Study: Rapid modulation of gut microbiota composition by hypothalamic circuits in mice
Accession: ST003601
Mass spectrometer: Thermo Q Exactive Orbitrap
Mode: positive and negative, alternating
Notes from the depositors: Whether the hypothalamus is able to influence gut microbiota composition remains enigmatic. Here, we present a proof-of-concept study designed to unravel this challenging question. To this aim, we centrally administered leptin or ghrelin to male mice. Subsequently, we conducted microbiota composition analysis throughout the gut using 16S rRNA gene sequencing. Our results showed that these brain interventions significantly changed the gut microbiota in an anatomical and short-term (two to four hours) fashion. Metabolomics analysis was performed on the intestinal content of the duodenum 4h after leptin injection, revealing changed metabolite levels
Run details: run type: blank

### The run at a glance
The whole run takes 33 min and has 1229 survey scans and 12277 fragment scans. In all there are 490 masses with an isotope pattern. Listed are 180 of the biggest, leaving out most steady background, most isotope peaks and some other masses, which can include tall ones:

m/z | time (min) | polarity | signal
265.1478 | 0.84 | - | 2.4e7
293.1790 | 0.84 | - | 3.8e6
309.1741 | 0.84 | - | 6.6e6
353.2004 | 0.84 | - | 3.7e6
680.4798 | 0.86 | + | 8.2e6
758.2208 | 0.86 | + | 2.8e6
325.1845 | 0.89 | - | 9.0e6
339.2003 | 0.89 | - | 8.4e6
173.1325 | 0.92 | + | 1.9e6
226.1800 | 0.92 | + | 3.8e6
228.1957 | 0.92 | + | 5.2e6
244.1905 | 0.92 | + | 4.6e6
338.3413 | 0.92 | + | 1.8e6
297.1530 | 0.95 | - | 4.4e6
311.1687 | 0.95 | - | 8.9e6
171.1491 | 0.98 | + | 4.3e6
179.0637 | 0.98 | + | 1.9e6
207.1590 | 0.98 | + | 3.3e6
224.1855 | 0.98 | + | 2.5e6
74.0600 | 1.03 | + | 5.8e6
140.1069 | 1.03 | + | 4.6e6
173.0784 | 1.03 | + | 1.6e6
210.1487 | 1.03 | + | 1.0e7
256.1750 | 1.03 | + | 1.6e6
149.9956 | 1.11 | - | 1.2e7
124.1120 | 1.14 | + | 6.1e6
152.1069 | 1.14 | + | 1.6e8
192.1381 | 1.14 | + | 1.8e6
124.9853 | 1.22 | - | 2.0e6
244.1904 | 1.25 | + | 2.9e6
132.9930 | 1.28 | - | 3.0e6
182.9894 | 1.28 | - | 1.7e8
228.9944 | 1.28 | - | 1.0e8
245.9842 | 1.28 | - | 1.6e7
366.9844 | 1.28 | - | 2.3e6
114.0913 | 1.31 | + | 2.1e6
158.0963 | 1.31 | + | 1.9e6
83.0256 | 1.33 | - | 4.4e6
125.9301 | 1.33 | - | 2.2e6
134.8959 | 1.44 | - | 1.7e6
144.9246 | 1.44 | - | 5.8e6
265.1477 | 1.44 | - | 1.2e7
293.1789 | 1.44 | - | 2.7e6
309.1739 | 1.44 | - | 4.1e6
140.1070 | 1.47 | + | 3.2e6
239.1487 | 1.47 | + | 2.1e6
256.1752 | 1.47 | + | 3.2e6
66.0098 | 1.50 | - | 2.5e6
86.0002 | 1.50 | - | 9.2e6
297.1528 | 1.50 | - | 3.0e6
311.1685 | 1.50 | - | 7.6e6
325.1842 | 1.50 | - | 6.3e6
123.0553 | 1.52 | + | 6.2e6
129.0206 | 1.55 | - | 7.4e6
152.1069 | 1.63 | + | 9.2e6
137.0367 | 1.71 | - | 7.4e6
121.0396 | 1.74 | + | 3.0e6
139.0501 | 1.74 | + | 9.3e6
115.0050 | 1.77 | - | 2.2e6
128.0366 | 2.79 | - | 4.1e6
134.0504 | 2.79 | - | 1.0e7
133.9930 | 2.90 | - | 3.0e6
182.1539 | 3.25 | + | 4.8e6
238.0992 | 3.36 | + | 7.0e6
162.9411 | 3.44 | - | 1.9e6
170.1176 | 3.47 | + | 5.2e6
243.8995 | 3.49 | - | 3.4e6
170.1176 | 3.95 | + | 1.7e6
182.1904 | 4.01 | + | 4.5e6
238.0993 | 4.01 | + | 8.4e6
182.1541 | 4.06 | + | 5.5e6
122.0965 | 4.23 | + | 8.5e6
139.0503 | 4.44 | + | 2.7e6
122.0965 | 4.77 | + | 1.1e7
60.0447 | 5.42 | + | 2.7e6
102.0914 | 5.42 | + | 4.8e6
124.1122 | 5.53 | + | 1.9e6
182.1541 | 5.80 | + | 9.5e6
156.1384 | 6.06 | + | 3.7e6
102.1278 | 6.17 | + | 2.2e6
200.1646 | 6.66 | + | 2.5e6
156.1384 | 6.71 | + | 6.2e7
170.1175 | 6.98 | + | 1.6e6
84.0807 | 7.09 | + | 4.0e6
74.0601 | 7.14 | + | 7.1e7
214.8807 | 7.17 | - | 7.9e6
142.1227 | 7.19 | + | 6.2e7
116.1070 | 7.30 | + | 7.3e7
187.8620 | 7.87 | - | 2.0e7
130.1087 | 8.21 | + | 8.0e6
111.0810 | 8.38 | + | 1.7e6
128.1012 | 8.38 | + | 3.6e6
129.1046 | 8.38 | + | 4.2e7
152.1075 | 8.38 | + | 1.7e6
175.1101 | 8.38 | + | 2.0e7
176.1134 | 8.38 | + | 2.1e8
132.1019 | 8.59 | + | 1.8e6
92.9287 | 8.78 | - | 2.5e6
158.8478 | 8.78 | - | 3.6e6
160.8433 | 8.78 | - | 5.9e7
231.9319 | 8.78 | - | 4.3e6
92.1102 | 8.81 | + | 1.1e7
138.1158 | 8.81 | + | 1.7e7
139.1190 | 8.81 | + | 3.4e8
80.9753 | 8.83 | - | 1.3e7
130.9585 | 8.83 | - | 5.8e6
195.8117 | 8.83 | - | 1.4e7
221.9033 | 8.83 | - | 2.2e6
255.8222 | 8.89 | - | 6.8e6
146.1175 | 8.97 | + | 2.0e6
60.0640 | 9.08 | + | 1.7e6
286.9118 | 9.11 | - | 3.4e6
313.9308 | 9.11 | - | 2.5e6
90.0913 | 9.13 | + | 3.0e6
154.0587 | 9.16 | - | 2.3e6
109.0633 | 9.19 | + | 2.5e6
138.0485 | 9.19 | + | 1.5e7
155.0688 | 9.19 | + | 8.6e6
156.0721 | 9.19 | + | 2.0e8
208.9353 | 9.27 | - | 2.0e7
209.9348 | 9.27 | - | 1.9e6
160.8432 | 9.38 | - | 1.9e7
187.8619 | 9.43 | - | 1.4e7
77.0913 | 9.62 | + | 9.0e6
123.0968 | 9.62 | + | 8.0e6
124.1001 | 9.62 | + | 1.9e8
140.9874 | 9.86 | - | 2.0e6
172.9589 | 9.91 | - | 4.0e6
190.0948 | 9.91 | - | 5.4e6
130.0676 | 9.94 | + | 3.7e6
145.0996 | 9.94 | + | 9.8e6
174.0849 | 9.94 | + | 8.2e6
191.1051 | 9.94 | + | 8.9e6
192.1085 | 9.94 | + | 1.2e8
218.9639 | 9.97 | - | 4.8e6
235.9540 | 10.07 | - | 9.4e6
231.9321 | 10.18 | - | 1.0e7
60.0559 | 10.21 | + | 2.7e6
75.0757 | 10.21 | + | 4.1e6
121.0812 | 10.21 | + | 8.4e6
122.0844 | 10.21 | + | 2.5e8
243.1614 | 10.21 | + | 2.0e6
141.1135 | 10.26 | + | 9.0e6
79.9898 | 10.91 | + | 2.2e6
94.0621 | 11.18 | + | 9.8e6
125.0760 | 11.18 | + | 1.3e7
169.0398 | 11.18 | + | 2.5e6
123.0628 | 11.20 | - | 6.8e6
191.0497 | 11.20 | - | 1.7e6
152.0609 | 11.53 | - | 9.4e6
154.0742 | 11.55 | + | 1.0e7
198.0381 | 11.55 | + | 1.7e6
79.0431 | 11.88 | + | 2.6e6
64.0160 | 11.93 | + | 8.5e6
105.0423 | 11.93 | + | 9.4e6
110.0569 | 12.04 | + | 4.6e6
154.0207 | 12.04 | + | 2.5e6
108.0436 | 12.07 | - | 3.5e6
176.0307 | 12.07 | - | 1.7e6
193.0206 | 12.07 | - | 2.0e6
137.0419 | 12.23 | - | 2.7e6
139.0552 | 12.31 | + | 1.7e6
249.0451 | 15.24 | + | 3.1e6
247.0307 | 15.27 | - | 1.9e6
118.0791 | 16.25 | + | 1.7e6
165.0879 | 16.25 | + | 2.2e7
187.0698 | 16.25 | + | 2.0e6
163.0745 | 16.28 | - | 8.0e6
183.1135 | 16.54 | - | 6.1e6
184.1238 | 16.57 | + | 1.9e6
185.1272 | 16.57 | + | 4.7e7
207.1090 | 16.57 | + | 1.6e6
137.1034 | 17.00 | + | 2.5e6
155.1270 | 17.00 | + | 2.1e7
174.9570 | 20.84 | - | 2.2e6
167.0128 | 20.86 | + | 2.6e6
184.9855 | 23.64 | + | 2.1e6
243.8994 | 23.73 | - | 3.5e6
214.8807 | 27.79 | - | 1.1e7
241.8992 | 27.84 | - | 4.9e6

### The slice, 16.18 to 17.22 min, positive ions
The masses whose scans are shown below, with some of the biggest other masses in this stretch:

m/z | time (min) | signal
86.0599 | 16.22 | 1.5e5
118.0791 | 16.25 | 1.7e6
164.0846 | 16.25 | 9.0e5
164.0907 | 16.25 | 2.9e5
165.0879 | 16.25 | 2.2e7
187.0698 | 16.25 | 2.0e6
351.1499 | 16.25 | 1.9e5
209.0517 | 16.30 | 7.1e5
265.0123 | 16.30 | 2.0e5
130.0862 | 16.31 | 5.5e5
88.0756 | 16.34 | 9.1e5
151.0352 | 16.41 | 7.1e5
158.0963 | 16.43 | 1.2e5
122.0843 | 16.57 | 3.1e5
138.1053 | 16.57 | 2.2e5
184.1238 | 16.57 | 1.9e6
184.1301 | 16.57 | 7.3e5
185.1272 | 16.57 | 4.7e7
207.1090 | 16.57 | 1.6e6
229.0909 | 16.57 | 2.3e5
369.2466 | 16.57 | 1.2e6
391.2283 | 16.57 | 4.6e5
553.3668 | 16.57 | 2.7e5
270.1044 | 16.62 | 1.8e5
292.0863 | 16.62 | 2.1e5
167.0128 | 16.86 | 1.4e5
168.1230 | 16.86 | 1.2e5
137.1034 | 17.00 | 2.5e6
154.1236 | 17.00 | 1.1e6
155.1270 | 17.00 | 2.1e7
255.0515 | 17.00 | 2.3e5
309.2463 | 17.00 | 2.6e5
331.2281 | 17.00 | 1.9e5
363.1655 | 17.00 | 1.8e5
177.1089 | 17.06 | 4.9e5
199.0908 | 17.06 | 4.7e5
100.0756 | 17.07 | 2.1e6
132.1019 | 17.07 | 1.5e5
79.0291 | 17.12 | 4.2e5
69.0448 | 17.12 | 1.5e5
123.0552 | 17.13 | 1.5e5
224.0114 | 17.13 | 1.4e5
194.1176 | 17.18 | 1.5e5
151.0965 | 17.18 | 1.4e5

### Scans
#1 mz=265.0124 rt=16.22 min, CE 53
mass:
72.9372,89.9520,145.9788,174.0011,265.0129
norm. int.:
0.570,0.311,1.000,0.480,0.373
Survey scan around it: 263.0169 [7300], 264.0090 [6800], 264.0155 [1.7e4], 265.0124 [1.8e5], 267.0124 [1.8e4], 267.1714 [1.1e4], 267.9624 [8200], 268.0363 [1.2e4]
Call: Reads as inorganic or metal-containing ion. (p = 0.65)

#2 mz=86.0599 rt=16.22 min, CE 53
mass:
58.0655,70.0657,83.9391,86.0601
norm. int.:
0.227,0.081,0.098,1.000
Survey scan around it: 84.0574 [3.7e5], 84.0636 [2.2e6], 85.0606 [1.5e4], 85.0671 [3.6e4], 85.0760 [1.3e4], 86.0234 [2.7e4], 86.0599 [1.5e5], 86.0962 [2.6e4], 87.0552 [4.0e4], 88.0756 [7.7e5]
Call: Composition C4H8NO+; not identified further. (p = 0.99).
Possible structures for C4H7NO [M+H]+ (probability):
2-(methylamino)cyclopropan-1-one, CNC1CC1=O, p=0.18
1,3-dimethylaziridin-2-one, CC1C(=O)N1C, p=0.15
2-methyl-2H-oxet-3-amine, CC1OC=C1N, p=0.06
not listed, p=0.61
Peak formulas, by exact mass:
58.0655 = C3H8N+ loss of CO
86.0601 = C4H8NO+ (precursor)

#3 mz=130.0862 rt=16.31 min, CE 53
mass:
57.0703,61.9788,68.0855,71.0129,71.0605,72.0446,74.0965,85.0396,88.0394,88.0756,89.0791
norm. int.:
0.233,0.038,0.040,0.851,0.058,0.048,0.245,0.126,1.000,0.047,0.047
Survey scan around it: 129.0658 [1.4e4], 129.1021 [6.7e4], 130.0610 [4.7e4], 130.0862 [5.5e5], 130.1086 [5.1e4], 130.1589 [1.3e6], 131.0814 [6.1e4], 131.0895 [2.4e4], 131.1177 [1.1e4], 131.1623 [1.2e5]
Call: Ion C6H12NO2+, likely [M+H]+ of C6H11NO2; structure open. (p = 0.94).
Possible structures for C6H11NO2 [M+H]+ (probability):
CC(C)NC(=O)C=CO (in silico), p=0.09
3-propoxyprop-2-enamide, CCCOC=CC(N)=O, p=0.03
3-hydroxy-N-propylprop-2-enamide, CCCNC(=O)C=CO, p=0.03
not listed, p=0.85
Peak formulas, by exact mass:
57.0703 = C4H9+ loss of C2H3NO2
71.0129 = C3H3O2+ loss of C3H9N
72.0446 = C3H6NO+ loss of C3H6O
74.0965 = C4H12N+ loss of C2O2
88.0394 = C3H6NO2+ loss of C3H6
88.0756 = C4H10NO+ loss of C2H2O

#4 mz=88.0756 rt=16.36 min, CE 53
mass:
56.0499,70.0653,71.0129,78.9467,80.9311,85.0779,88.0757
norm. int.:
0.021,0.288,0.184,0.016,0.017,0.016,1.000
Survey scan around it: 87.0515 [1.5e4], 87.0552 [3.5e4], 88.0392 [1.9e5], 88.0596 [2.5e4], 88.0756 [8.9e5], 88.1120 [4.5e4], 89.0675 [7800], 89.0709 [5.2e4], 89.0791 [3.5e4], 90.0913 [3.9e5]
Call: Ion C4H10NO+, likely [M+H]+ of C4H9NO; structure open. (p = 0.96).
Possible structures for C4H9NO [M+H]+ (probability):
2-(1-Aziridinyl)ethanol, OCCN1CC1, p=0.29
Morpholine, C1COCCN1, p=0.09
N-butan-2-ylidenehydroxylamine, CCC(C)=NO, p=0.08
butanal oxime, CCCC=NO, p=0.08
not listed, p=0.46
Peak formulas, by exact mass:
56.0499 = C3H6N+ loss of CH4O
70.0653 = C4H8N+ loss of H2O
88.0757 = C4H10NO+ (precursor)

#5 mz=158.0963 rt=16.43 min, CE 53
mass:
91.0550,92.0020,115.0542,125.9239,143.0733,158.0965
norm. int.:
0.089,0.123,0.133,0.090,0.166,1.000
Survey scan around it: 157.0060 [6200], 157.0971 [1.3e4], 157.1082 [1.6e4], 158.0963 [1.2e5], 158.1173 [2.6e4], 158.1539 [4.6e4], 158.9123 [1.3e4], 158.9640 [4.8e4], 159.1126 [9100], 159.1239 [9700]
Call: Ion C11H12N+, likely [M+H]+ of C11H11N; structure open. (p = 0.88).
Possible structures for C11H11N [M+H]+ (probability):
2,6-Dimethylquinoline, Cc1ccc2nc(C)ccc2c1, p=0.26
2,7-dimethylquinoline, Cc1ccc2ccc(C)nc2c1, p=0.03
not listed, p=0.71
Peak formulas, by exact mass:
91.0550 = C7H7+ loss of C4H5N
115.0542 = C9H7+ loss of C2H5N
143.0733 = C10H9N+•
158.0965 = C11H12N+ (precursor)

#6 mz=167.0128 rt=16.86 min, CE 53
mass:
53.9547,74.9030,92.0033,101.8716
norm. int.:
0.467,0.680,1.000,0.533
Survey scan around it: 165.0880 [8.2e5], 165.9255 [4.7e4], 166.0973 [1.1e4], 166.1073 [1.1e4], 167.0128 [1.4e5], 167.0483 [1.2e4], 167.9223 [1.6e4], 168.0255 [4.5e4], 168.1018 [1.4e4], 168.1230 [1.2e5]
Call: Reads as inorganic or metal-containing ion. (p = 0.65)

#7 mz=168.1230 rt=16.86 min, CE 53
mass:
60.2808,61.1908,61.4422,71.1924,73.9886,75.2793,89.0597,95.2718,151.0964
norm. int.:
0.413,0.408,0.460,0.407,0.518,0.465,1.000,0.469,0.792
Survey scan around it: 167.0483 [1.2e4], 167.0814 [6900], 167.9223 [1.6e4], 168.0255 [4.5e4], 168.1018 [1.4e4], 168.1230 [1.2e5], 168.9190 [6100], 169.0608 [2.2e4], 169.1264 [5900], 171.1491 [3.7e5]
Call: Composition C6H18NO4+; not identified further. Much of the strong signal is not assigned to this ion.

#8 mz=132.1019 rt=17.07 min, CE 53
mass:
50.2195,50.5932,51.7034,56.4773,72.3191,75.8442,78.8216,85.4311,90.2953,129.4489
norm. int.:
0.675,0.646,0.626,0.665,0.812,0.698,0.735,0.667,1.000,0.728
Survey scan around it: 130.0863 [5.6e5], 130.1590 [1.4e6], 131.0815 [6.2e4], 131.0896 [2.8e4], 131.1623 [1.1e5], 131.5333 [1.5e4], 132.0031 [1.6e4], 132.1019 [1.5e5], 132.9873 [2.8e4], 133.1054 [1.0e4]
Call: Composition C6H14NO2+; not identified further. A better scan would help confirm this. Much of the strong signal is not assigned to this ion.

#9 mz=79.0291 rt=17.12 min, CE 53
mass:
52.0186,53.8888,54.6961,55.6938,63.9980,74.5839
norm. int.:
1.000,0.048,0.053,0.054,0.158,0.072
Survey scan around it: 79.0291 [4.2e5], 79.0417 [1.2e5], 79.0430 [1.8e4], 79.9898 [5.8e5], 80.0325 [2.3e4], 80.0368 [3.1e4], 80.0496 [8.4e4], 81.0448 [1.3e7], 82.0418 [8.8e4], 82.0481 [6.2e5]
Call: Ion C4H3N2+, likely [M+H]+ of C4H2N2; structure open. (p = 0.93).
Possible structures for C4H2N2 [M+H]+ (probability):
fumaronitrile, N#CC=CC#N, p=0.37
not listed, p=0.63
Peak formulas, by exact mass:
52.0186 = C3H2N+ loss of HCN

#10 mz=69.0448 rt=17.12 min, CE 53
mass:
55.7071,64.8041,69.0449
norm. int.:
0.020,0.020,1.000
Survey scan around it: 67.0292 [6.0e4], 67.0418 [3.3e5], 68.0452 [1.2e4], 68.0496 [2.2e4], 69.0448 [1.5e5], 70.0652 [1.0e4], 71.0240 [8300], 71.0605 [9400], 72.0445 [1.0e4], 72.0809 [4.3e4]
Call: Composition C3H5N2+; not identified further. May be an in-source fragment.

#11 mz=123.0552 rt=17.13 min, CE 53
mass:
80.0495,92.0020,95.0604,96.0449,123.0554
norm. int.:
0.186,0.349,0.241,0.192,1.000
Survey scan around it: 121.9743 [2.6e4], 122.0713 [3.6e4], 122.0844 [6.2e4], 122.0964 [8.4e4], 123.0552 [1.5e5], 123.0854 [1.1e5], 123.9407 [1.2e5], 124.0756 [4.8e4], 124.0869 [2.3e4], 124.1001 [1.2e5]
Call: Composition C6H7N2O+; not identified further. (p = 1.00).
Peak formulas, by exact mass:
80.0495 = C5H6N+ loss of HNCO
95.0604 = C5H7N2+ loss of CO
96.0449 = C5H6NO+ loss of HCN
123.0554 = C6H7N2O+ (precursor)

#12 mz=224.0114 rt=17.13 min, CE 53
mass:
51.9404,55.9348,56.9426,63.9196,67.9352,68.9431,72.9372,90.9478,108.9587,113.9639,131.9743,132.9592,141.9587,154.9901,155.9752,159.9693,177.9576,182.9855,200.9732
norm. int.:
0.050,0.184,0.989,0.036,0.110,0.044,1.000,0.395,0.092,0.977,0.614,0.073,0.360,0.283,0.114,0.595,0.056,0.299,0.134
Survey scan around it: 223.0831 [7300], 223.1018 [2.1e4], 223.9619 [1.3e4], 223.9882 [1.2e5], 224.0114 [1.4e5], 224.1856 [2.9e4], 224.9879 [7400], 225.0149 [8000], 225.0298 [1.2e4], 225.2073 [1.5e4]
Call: Reads as inorganic or metal-containing ion. (p = 0.80) The spectrum may be mixed.

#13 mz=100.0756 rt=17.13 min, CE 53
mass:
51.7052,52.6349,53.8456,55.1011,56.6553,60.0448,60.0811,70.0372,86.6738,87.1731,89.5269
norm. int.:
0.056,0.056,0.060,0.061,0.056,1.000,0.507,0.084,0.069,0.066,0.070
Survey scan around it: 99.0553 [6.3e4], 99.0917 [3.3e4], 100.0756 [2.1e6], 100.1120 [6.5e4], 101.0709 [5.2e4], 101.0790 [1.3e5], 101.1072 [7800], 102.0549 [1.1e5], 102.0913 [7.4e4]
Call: Composition C5H10NO+; not identified further. (p = 0.99).
Peak formulas, by exact mass:
60.0448 = C2H6NO+ loss of C3H4

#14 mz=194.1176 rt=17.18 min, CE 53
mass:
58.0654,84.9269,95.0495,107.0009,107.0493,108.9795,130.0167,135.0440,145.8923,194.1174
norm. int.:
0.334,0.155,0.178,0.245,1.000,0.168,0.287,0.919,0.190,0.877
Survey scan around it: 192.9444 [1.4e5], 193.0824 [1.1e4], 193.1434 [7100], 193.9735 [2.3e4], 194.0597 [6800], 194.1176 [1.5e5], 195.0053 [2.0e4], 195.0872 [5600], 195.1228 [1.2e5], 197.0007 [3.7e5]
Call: Precursor loses C3H9N to 135.0440. No formula scored well. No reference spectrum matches.

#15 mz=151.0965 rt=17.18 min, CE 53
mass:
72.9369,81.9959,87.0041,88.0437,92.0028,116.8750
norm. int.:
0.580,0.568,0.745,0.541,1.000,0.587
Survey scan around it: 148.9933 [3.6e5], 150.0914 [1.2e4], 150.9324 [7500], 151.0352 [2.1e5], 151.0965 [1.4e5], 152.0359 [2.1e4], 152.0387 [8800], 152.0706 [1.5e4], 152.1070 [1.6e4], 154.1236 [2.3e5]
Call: Tentative composition C6H15O4+. Much of the strong signal is not assigned to this ion. The spectrum may be mixed.

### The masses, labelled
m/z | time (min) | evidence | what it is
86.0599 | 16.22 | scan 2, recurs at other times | C4H8NO+ (perhaps background, or a peak's tail)
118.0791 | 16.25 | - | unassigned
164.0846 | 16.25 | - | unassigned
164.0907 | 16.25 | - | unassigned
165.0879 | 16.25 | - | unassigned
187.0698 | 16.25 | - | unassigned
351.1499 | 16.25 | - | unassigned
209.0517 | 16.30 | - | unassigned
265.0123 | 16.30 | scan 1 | probably an inorganic or metal-containing ion
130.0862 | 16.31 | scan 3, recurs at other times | probably C6H11NO2 [M+H]+ (perhaps background, or a peak's tail)
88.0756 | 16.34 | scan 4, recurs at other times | probably C4H9NO [M+H]+ (perhaps background, or a peak's tail)
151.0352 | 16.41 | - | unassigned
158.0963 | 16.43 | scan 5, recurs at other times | probably C11H11N [M+H]+ (perhaps background, or a peak's tail)
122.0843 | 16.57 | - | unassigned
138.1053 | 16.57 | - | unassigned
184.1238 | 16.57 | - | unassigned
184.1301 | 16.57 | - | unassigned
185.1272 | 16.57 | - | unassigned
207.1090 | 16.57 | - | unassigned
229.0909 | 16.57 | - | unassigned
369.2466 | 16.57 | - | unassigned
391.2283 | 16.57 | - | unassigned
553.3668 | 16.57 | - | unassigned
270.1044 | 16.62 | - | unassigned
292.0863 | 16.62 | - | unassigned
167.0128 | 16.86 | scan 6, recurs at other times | probably an inorganic or metal-containing ion (perhaps background, or a peak's tail)
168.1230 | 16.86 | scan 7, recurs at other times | probably C6H18NO4+ (the spectrum may be mixed) (perhaps background, or a peak's tail)
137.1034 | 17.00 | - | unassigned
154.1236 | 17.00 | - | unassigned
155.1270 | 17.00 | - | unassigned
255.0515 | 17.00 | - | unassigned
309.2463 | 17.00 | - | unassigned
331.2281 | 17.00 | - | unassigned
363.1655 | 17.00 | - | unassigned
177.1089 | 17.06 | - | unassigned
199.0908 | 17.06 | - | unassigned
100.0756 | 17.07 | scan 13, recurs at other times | C5H10NO+ (perhaps background, or a peak's tail)
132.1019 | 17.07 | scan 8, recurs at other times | probably C6H14NO2+ (the spectrum may be mixed) (perhaps background, or a peak's tail)
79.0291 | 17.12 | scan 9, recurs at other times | probably C4H2N2 [M+H]+ (perhaps background, or a peak's tail)
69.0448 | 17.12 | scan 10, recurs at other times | probably C3H5N2+ (perhaps background, or a peak's tail)
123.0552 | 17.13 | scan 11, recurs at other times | C6H7N2O+ (perhaps background, or a peak's tail)
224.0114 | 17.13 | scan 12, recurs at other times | probably an inorganic or metal-containing ion (perhaps background, or a peak's tail)
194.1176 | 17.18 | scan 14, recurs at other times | unassigned (perhaps background, or a peak's tail)
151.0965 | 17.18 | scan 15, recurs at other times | tentatively C6H15O4+ (the spectrum may be mixed) (perhaps background, or a peak's tail)